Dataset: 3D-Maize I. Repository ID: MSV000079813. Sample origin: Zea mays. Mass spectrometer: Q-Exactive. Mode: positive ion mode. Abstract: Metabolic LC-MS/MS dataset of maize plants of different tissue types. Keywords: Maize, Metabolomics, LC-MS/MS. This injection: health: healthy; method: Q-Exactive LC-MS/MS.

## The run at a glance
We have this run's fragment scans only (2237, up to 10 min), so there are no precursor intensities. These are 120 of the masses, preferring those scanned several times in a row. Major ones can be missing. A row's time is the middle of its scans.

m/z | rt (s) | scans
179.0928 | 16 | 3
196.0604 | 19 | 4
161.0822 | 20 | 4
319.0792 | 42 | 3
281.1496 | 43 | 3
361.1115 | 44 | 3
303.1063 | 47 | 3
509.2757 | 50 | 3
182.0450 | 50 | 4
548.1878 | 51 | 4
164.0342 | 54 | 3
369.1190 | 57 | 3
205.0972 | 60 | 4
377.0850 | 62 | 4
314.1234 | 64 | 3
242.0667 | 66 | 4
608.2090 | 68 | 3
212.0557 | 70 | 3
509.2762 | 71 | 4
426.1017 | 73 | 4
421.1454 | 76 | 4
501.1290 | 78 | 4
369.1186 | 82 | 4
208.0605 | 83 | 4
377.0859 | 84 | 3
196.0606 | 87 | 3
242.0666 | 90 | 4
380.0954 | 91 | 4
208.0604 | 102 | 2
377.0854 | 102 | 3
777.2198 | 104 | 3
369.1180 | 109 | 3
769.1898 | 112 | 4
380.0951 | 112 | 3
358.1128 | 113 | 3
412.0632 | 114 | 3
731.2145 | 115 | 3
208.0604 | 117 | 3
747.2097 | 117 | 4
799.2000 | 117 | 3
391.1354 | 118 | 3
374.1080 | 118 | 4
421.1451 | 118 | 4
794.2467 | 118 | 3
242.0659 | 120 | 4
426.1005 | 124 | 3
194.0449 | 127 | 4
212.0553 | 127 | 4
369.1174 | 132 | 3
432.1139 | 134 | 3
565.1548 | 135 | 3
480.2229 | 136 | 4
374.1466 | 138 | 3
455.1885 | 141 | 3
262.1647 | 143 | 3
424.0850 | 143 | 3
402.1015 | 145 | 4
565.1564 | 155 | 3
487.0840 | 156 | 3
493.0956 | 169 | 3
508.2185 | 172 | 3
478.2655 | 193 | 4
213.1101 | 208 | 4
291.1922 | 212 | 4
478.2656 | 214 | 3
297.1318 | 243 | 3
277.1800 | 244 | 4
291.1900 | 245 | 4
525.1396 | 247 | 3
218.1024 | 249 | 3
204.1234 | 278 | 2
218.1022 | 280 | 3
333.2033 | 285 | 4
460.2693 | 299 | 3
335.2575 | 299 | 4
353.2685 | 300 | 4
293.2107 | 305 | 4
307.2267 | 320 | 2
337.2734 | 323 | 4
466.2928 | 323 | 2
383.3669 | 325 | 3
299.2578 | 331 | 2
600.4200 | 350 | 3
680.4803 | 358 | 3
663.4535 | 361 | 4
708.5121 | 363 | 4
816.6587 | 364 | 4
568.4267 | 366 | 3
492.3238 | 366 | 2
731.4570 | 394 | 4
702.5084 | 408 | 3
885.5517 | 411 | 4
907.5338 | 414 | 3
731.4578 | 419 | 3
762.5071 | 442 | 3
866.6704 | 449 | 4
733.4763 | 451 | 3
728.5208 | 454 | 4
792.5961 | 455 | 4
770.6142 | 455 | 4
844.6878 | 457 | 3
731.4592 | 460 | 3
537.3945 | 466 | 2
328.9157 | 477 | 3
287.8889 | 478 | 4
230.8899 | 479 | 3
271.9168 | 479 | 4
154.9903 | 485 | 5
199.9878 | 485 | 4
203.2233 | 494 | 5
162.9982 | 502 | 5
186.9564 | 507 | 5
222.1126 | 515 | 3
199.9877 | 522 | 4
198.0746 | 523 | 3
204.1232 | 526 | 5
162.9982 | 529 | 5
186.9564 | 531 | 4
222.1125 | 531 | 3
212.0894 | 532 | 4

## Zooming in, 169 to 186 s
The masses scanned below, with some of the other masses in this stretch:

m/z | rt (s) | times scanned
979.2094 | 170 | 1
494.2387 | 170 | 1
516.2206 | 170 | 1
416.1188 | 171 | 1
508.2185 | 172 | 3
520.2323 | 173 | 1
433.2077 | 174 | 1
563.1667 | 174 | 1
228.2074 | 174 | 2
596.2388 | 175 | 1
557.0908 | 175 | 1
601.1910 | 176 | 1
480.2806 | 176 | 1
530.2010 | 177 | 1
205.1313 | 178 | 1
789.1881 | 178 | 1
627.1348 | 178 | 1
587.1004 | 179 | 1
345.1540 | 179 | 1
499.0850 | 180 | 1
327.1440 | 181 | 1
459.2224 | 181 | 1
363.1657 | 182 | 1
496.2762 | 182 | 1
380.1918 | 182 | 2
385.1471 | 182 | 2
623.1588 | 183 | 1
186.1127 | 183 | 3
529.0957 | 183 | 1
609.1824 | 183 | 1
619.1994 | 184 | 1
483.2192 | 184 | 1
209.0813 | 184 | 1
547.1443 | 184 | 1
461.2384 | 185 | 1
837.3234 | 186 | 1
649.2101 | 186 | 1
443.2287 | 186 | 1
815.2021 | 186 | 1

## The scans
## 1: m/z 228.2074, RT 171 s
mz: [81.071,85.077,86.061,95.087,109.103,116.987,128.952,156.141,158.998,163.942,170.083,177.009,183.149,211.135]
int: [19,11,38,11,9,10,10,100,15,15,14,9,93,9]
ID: Tentative composition C12H26N3O+. A better scan would help confirm this.

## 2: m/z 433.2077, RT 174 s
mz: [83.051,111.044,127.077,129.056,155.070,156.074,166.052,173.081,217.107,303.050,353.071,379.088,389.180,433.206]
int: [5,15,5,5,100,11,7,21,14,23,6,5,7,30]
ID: Tentatively Lactone G (AA-DEG), O=C1CCCCC(=O)OCCOCCO1 (C10H16O5, [2M+H]+). This ion alone may not settle the call.
Peaks:
- 433.206 precursor
- 389.180 C18H29O9+ (loss of C2H4O)
- 217.107 C10H17O5+
- 173.081 C8H13O4+
- 155.070 C8H11O3+
- 111.044 C6H7O2+

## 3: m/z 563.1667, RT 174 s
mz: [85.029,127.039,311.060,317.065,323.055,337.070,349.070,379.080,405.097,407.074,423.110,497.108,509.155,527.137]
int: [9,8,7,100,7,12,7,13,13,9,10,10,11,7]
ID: By mass alone: 85.029 C4H5O2+. Formula: undetermined. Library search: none.

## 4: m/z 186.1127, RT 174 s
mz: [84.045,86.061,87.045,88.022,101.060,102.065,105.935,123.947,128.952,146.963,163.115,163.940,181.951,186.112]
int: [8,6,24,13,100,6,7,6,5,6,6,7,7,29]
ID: Tentative composition C9H16NO3+.
Peaks:
- 186.112 precursor
- 101.060 C5H9O2+ (loss of C4H7NO)
- 87.045 C4H7O2+ (loss of C5H9NO)
- 84.045 C4H6NO+

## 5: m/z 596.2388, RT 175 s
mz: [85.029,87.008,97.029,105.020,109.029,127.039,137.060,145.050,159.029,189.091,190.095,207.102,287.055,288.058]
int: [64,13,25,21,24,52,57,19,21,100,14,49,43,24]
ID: By mass alone: 127.039 C6H7O3+, 109.029 C6H5O2+, 97.029 C5H5O2+, 87.008 C3H3O3+, 85.029 C4H5O2+. Tentative formulas, best first: C34H34N3O7+, score 0.11. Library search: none.

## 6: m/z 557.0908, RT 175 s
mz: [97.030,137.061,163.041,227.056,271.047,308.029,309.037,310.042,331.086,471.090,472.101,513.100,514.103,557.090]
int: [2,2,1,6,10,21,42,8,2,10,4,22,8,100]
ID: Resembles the [M+Na]+ spectrum of Quercetin 3-O-malonylglucoside (O=C(O)CC(=O)OCC1OC(Oc2c(-c3ccc(O)c(O)c3)oc3cc(O)cc(O)c3c2=O)C(O)C(O)C1O, m/z 573.0851); the precursor differs by -O. So [M+Na]+ of C24H22O14. The link is tentative.
Peaks:
- 557.090 precursor
- 513.100 C23H22NaO12+ (loss of CO2)
- 471.090 C21H20NaO11+ (loss of C3H2O3)
- 309.037 C15H10NaO6+
- 308.029 C15H9NaO6+•
- 227.056 C10H11O6+

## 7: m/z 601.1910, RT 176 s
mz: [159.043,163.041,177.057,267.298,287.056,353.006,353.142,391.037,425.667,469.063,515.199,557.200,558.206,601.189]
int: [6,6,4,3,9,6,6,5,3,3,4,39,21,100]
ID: Tentative composition C28H34NaO13+. A better scan would help confirm this.
Peaks:
- 601.189 precursor
- 557.200 C27H34NaO11+ (loss of CO2)
- 353.142 C12H26NaO10+
- 287.056 C15H11O6+
- 159.043 C8H8NaO2+

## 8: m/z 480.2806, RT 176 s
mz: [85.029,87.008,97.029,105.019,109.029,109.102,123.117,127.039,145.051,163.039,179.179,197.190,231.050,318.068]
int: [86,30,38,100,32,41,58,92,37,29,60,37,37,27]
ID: Ion C22H42NO10+, likely [M+NH4]+ of C22H38O10; structure open.
Peaks:
- 231.050 C9H11O7+
- 197.190 C13H25O+
- 179.179 C13H23+
- 163.039 C9H7O3+
- 127.039 C6H7O3+
- 123.117 C9H15+
- 109.102 C8H13+
- 109.029 C6H5O2+
- 105.019 C3H5O4+
- 97.029 C5H5O2+
- 87.008 C3H3O3+
- 85.029 C4H5O2+

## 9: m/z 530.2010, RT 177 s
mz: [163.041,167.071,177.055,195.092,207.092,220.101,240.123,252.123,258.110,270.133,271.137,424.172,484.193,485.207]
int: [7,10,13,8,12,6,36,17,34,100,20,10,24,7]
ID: Tentative composition C25H33NNaO10+. This ion alone may not settle the call.
Peaks:
- 484.193 C24H31NNaO8+ (loss of CH2O2)
- 424.172 C22H27NNaO6+
- 270.133 C13H20NO5+
- 258.110 C13H17NNaO3+
- 252.123 C13H18NO4+
- 240.123 C12H18NO4+
- 177.055 C10H9O3+
- 167.071 C9H11O3+

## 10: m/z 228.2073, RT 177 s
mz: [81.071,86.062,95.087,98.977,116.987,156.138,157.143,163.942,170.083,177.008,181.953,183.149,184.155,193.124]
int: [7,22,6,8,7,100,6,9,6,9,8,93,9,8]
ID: Tentative composition C12H26N3O+. A better scan would help confirm this.
Peaks:
- 183.149 C10H19N2O+ (loss of C2H7N)
- 156.138 C9H18NO+ (loss of C3H8N2)
- 95.087 C7H11+

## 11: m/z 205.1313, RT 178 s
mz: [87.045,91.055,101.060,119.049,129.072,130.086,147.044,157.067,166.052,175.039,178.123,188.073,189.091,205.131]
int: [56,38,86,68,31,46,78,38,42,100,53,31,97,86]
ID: Ion formula C10H18N2NaO+; adduct and structure open. A better scan would help confirm this. Some main peaks are unassigned, so the spectrum may be mixed.

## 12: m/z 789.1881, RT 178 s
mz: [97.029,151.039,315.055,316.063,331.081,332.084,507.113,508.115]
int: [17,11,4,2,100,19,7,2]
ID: Ion C36H37O20+, likely [M+H]+ of C36H36O20; structure open.
Peaks:
- 507.113 C23H23O13+
- 331.081 C17H15O7+
- 151.039 C8H7O3+
- 97.029 C5H5O2+

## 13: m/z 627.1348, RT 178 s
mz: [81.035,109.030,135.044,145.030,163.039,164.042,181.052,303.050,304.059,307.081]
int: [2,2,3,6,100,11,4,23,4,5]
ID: [M+H]+ of C30H26O15; a weak lead is O=C(C=Cc1ccc(O)c(O)c1)OCC1OC(Oc2ccc(-c3oc4cc(O)cc(O)c4c(=O)c3O)cc2O)C(O)C(O)C1O or something close to it. Class: Flavonoids.
Peaks:
- 307.081 C15H15O7+
- 303.050 C15H11O7+
- 163.039 C9H7O3+

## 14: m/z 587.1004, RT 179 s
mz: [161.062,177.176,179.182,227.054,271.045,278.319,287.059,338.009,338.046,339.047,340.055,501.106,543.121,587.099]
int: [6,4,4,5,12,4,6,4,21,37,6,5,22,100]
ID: Likely Isorhamnetin 3-(6''-malonylglucoside), COc1cc(-c2oc3cc(O)cc(O)c3c(=O)c2OC2OC(COC(=O)CC(=O)O)C(O)C(O)C2O)ccc1O or a close isomer (C25H24O15, [M+Na]+).
Possible structures for C25H24O15 [M+Na]+ (probability):
- 16% Isorhamnetin 3-(6''-malonylglucoside), COc1cc(-c2oc3cc(O)cc(O)c3c(=O)c2OC2OC(COC(=O)CC(=O)O)C(O)C(O)C2O)ccc1O
- 84% other
Peaks:
- 587.099 precursor
- 501.106 C24H21O12+ (loss of CH3NaO3)
- 340.055 C16H13NaO7+•
- 339.047 C16H12NaO7+
- 271.045 C11H11O8+
- 227.054 C8H12NaO6+

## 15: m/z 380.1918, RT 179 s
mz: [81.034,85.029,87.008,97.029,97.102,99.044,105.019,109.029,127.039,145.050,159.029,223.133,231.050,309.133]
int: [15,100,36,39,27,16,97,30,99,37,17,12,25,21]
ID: Ion C16H30NO9+, likely [M+NH4]+ of C16H26O9; structure open.
Peaks:
- 309.133 C16H21O6+
- 223.133 C13H19O3+
- 159.029 C6H7O5+
- 145.050 C6H9O4+
- 127.039 C6H7O3+
- 109.029 C6H5O2+
- 105.019 C3H5O4+
- 99.044 C5H7O2+
- 97.102 C7H13+
- 97.029 C5H5O2+
- 87.008 C3H3O3+
- 85.029 C4H5O2+
- 81.034 C5H5O+

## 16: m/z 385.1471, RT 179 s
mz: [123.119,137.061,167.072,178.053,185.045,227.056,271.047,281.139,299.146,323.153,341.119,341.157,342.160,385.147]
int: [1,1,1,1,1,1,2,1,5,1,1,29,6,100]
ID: Appears at about the same time as scan 15, and together they fit one molecule, C16H26O9, as [M+NH4]+ there and [M+Na]+ here. That would make the ion C16H26NaO9+.
Peaks:
- 385.147 precursor
- 341.157 C15H26NaO7+ (loss of CO2)
- 299.146 C13H24NaO6+ (loss of C3H2O3)

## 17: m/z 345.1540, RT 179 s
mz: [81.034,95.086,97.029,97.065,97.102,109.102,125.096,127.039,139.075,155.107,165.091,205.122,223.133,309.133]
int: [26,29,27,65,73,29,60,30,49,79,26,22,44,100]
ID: Comes out with scan 15, and together they fit one molecule, C16H26O9, as [M+NH4]+ there and [M+H-H2O]+ here. That would make the ion C16H25O8+.
Peaks:
- 309.133 C16H21O6+ (loss of 2 H2O)
- 223.133 C13H19O3+
- 205.122 C13H17O2+
- 165.091 C10H13O2+
- 155.107 C9H15O2+
- 139.075 C8H11O2+
- 127.039 C6H7O3+
- 125.096 C8H13O+
- 109.102 C8H13+
- 97.102 C7H13+
- 97.065 C6H9O+
- 97.029 C5H5O2+
- 95.086 C7H11+
- 81.034 C5H5O+

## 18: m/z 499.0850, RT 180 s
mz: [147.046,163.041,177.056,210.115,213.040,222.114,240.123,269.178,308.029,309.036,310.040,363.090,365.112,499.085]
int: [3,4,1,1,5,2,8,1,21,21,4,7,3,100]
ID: Tentative composition C22H20NaO12+. A better scan would help confirm this.
Possible structures for C22H20O12 [M+Na]+ (probability):
- 13% Scutellarin methylester, COC(=O)C1OC(Oc2cc3oc(-c4ccc(O)cc4)cc(=O)c3c(O)c2O)C(O)C(O)C1O
- 4% COC(=O)C1OC(Oc2c(O)cc(O)c3c(=O)cc(-c4ccc(O)cc4)oc23)C(O)C(O)C1O
- 3% COC(=O)C1OC(Oc2c(-c3ccc(O)cc3)oc3cc(O)cc(O)c3c2=O)C(O)C(O)C1O
- 80% other
Peaks:
- 499.085 precursor
- 309.036 C15H10NaO6+
- 308.029 C15H9NaO6+•
- 213.040 C9H9O6+

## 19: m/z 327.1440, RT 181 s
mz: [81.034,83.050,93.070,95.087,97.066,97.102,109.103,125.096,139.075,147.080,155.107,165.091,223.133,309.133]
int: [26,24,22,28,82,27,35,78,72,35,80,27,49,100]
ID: Comes out with scan 15, and the two masses fit one molecule, C16H26O9, as [M+NH4]+ there and [M+H-2H2O]+ here. That would make the ion C16H23O7+.
Peaks:
- 309.133 C16H21O6+ (loss of H2O)
- 223.133 C13H19O3+
- 165.091 C10H13O2+
- 155.107 C9H15O2+
- 147.080 C10H11O+
- 139.075 C8H11O2+
- 125.096 C8H13O+
- 97.102 C7H13+
- 93.070 C7H9+
- 83.050 C5H7O+
- 81.034 C5H5O+

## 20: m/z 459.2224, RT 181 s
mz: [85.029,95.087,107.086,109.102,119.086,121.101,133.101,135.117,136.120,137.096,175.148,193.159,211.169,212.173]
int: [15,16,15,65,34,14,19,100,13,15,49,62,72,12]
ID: [M+H]+ of C22H34O10; a weak lead is CC1=CC(=O)CC(C)(C)C1CCC(C)OC1OC(COC(=O)CC(=O)O)C(O)C(O)C1O or something close to it. Class: Fatty Acyls.
Peaks:
- 211.169 C13H23O2+
- 193.159 C13H21O+
- 175.148 C13H19+
- 137.096 C9H13O+
- 135.117 C10H15+
- 133.101 C10H13+
- 121.101 C9H13+
- 119.086 C9H11+
- 109.102 C8H13+
- 107.086 C8H11+
- 85.029 C4H5O2+

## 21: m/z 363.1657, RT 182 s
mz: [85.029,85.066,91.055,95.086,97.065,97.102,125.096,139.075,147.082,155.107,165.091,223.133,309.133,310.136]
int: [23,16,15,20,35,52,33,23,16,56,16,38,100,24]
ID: Elutes with scan 15, and the two masses fit one molecule, C16H26O9, as [M+NH4]+ there and [M+H]+ here. That would make the ion C16H27O9+.
Peaks:
- 309.133 C16H21O6+ (loss of 3 H2O)
- 223.133 C13H19O3+
- 165.091 C10H13O2+
- 155.107 C9H15O2+
- 139.075 C8H11O2+
- 125.096 C8H13O+
- 97.102 C7H13+
- 97.065 C6H9O+
- 95.086 C7H11+
- 91.055 C7H7+
- 85.029 C4H5O2+

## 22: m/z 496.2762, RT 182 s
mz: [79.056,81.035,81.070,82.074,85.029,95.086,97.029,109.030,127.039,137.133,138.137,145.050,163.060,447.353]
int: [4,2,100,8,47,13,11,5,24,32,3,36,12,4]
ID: [M+NH4]+ of C22H38O11; a weak lead is Jasminoside N, CC(C)=CCCC(C)=CCOC1OC(COC2OC(CO)C(O)C(O)C2O)C(O)C(O)C1O or something close to it.
Possible structures for C22H38O11 [M+NH4]+ (probability):
- 12% Jasminoside N, CC(C)=CCCC(C)=CCOC1OC(COC2OC(CO)C(O)C(O)C2O)C(O)C(O)C1O
- 9% C=CC(C)(CCC=C(C)C)OC1OC(CO)C(OC2OC(CO)C(O)C(O)C2O)C(O)C1O
- 6% CC(C)=CCCC(C)=CCOC1OC(CO)C(OC2OC(CO)C(O)C(O)C2O)C(O)C1O
- 3% C=CC(C)(CCC=C(C)C)OC1OC(COC2OC(CO)C(O)C(O)C2O)C(O)C(O)C1O (in silico)
- 70% other
Peaks:
- 163.060 C6H11O5+
- 145.050 C6H9O4+
- 137.133 C10H17+
- 127.039 C6H7O3+
- 97.029 C5H5O2+
- 95.086 C7H11+
- 85.029 C4H5O2+
- 81.070 C6H9+

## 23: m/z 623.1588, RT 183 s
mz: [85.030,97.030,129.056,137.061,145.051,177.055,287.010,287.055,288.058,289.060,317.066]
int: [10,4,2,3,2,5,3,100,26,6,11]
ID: Ion formula C28H31O16+; adduct and structure open.
Peaks:
- 317.066 C16H13O7+
- 287.055 C15H11O6+
- 177.055 C10H9O3+

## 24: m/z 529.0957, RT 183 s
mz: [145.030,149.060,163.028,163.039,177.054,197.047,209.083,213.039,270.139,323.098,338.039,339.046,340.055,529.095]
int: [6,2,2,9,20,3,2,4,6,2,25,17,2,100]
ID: Ion C23H22NaO13+, likely [M+Na]+ of C23H22O13; structure open. Class: Flavonoids.
Peaks:
- 529.095 precursor
- 338.039 C16H11NaO7+•
- 213.039 C9H9O6+
- 177.054 C10H9O3+
- 163.039 C9H7O3+
- 149.060 C9H9O2+

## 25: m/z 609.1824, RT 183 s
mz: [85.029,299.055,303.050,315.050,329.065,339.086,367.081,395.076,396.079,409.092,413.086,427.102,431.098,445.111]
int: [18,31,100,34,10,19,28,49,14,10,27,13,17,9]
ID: [M+H]+ of C28H32O15; a weak lead is Diosmin, COc1ccc(-c2cc(=O)c3c(O)cc(OC4OC(COC5OC(C)C(O)C(O)C5O)C(O)C(O)C4O)cc3o2)cc1O or something close to it.
Peaks:
- 431.098 C21H19O10+
- 427.102 C22H19O9+
- 413.086 C21H17O9+
- 367.081 C20H15O7+
- 339.086 C19H15O6+
- 329.065 C17H13O7+
- 315.050 C16H11O7+
- 303.050 C15H11O7+
- 299.055 C16H11O6+
- 85.029 C4H5O2+

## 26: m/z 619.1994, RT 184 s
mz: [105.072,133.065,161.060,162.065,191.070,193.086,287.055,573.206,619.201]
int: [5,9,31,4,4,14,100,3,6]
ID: Ion C28H36NaO14+, likely [M+Na]+ of C28H36O14; structure open. This ion alone may not settle the call.
Peaks:
- 619.201 precursor
- 287.055 C15H11O6+
- 193.086 C11H13O3+
- 161.060 C10H9O2+
- 133.065 C9H9O+

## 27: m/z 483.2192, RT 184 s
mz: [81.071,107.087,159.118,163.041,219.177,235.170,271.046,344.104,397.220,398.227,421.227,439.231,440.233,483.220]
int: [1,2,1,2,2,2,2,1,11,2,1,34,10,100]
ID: Ion C22H36NaO10+, likely [M+Na]+ of C22H36O10; structure open.
Peaks:
- 483.220 precursor
- 439.231 C21H36NaO8+ (loss of CO2)
- 397.220 C19H34NaO7+ (loss of C3H2O3)
- 271.046 C11H11O8+
- 235.170 C15H23O2+

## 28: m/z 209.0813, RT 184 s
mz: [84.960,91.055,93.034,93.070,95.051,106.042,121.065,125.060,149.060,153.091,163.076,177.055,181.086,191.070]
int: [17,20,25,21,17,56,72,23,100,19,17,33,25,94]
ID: Ion formula C11H13O4+; adduct and structure open.
Peaks:
- 191.070 C11H11O3+ (loss of H2O)
- 181.086 C10H13O3+ (loss of CO)
- 177.055 C10H9O3+ (loss of CH4O)
- 163.076 C10H11O2+ (loss of CH2O2)
- 153.091 C9H13O2+ (loss of C2O2)
- 149.060 C9H9O2+ (loss of C2H4O2)
- 125.060 C7H9O2+ (loss of C4H4O2)
- 121.065 C8H9O+ (loss of C3H4O3)
- 106.042 C7H6O+•
- 93.070 C7H9+
- 93.034 C6H5O+
- 91.055 C7H7+

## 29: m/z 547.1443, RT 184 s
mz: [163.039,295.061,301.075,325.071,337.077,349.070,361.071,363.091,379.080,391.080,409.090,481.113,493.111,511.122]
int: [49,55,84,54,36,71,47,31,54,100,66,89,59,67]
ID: Ion formula C26H27O13+; adduct and structure open. A better scan would help confirm this.

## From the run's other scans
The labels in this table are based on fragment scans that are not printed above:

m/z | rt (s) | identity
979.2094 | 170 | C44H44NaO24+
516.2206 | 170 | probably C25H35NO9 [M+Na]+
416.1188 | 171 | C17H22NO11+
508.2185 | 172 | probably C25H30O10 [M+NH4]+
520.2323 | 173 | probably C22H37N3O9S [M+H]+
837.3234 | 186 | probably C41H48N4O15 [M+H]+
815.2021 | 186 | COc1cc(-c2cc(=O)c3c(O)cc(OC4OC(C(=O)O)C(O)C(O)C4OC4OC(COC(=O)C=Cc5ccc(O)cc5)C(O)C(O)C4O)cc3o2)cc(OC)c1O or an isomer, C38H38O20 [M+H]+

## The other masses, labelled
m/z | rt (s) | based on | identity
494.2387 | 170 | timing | probably [M+H]+ of the molecule that gives 516.2206 (C25H35NO9)
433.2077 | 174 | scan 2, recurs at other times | tentatively Lactone G (AA-DEG), C10H16O5 [2M+H]+, usually a lab contaminant (perhaps background, or a peak's tail)
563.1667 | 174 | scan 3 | unknown
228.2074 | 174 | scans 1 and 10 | tentatively C12H26N3O+
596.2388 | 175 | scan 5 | unknown
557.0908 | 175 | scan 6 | probably C24H22O14 [M+Na]+
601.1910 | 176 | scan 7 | tentatively C28H34NaO13+
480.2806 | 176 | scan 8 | probably C22H38O10 [M+NH4]+
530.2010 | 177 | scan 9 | tentatively C25H33NNaO10+
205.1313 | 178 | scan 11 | probably C10H18N2NaO+ (the spectrum may be mixed)
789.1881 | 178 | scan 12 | probably C36H36O20 [M+H]+
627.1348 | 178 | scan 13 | tentatively O=C(C=Cc1ccc(O)c(O)c1)OCC1OC(Oc2ccc(-c3oc4cc(O)cc(O)c4c(=O)c3O)cc2O)C(O)C(O)C1O or an isomer, C30H26O15 [M+H]+
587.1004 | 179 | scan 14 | likely Isorhamnetin 3-(6''-malonylglucoside) or an isomer, C25H24O15 [M+Na]+
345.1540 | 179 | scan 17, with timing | probably [M+H-H2O]+ of the molecule that gives 380.1918 (C16H26O9)
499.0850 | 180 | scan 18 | tentatively C22H20NaO12+
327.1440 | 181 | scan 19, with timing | probably [M+H-2H2O]+ of the molecule that gives 380.1918 (C16H26O9)
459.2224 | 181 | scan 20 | tentatively CC1=CC(=O)CC(C)(C)C1CCC(C)OC1OC(COC(=O)CC(=O)O)C(O)C(O)C1O or an isomer, C22H34O10 [M+H]+
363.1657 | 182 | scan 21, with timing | probably [M+H]+ of the molecule that gives 380.1918 (C16H26O9)
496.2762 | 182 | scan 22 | tentatively Jasminoside N or an isomer, C22H38O11 [M+NH4]+
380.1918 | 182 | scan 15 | probably C16H26O9 [M+NH4]+
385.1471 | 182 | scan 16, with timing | probably [M+Na]+ of the molecule that gives 380.1918 (C16H26O9)
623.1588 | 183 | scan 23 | C28H31O16+
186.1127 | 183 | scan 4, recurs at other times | tentatively C9H16NO3+ (perhaps background, or a peak's tail)
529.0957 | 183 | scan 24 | probably C23H22O13 [M+Na]+
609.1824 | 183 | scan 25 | tentatively Diosmin or an isomer, C28H32O15 [M+H]+
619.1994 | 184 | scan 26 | probably C28H36O14 [M+Na]+
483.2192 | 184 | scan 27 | probably C22H36O10 [M+Na]+
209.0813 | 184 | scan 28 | C11H13O4+
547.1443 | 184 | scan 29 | probably C26H27O13+
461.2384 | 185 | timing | probably [M+H]+ of the molecule that gives 483.2192 (C22H36O10)
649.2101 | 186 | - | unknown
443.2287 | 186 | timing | probably [M+H-2H2O]+ of the molecule that gives 496.2762 (tentatively Jasminoside N or an isomer)

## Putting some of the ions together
- At 170 s, 2 masses probably come from one molecule, C25H35NO9: 516.2206 [M+Na]+ and 494.2387 [M+H]+.
- At 182 s, 2 masses probably come from one molecule, tentatively Jasminoside N or an isomer (C22H38O11): 496.2762 [M+NH4]+ and 443.2287 [M+H-2H2O]+.
- At 182 s, 5 masses probably come from one molecule, C16H26O9: 380.1918 [M+NH4]+, 363.1657 [M+H]+, 385.1471 [M+Na]+, 345.1540 [M+H-H2O]+ and 327.1440 [M+H-2H2O]+.
- At 184 s, 2 masses probably come from one molecule, C22H36O10: 483.2192 [M+Na]+ and 461.2384 [M+H]+.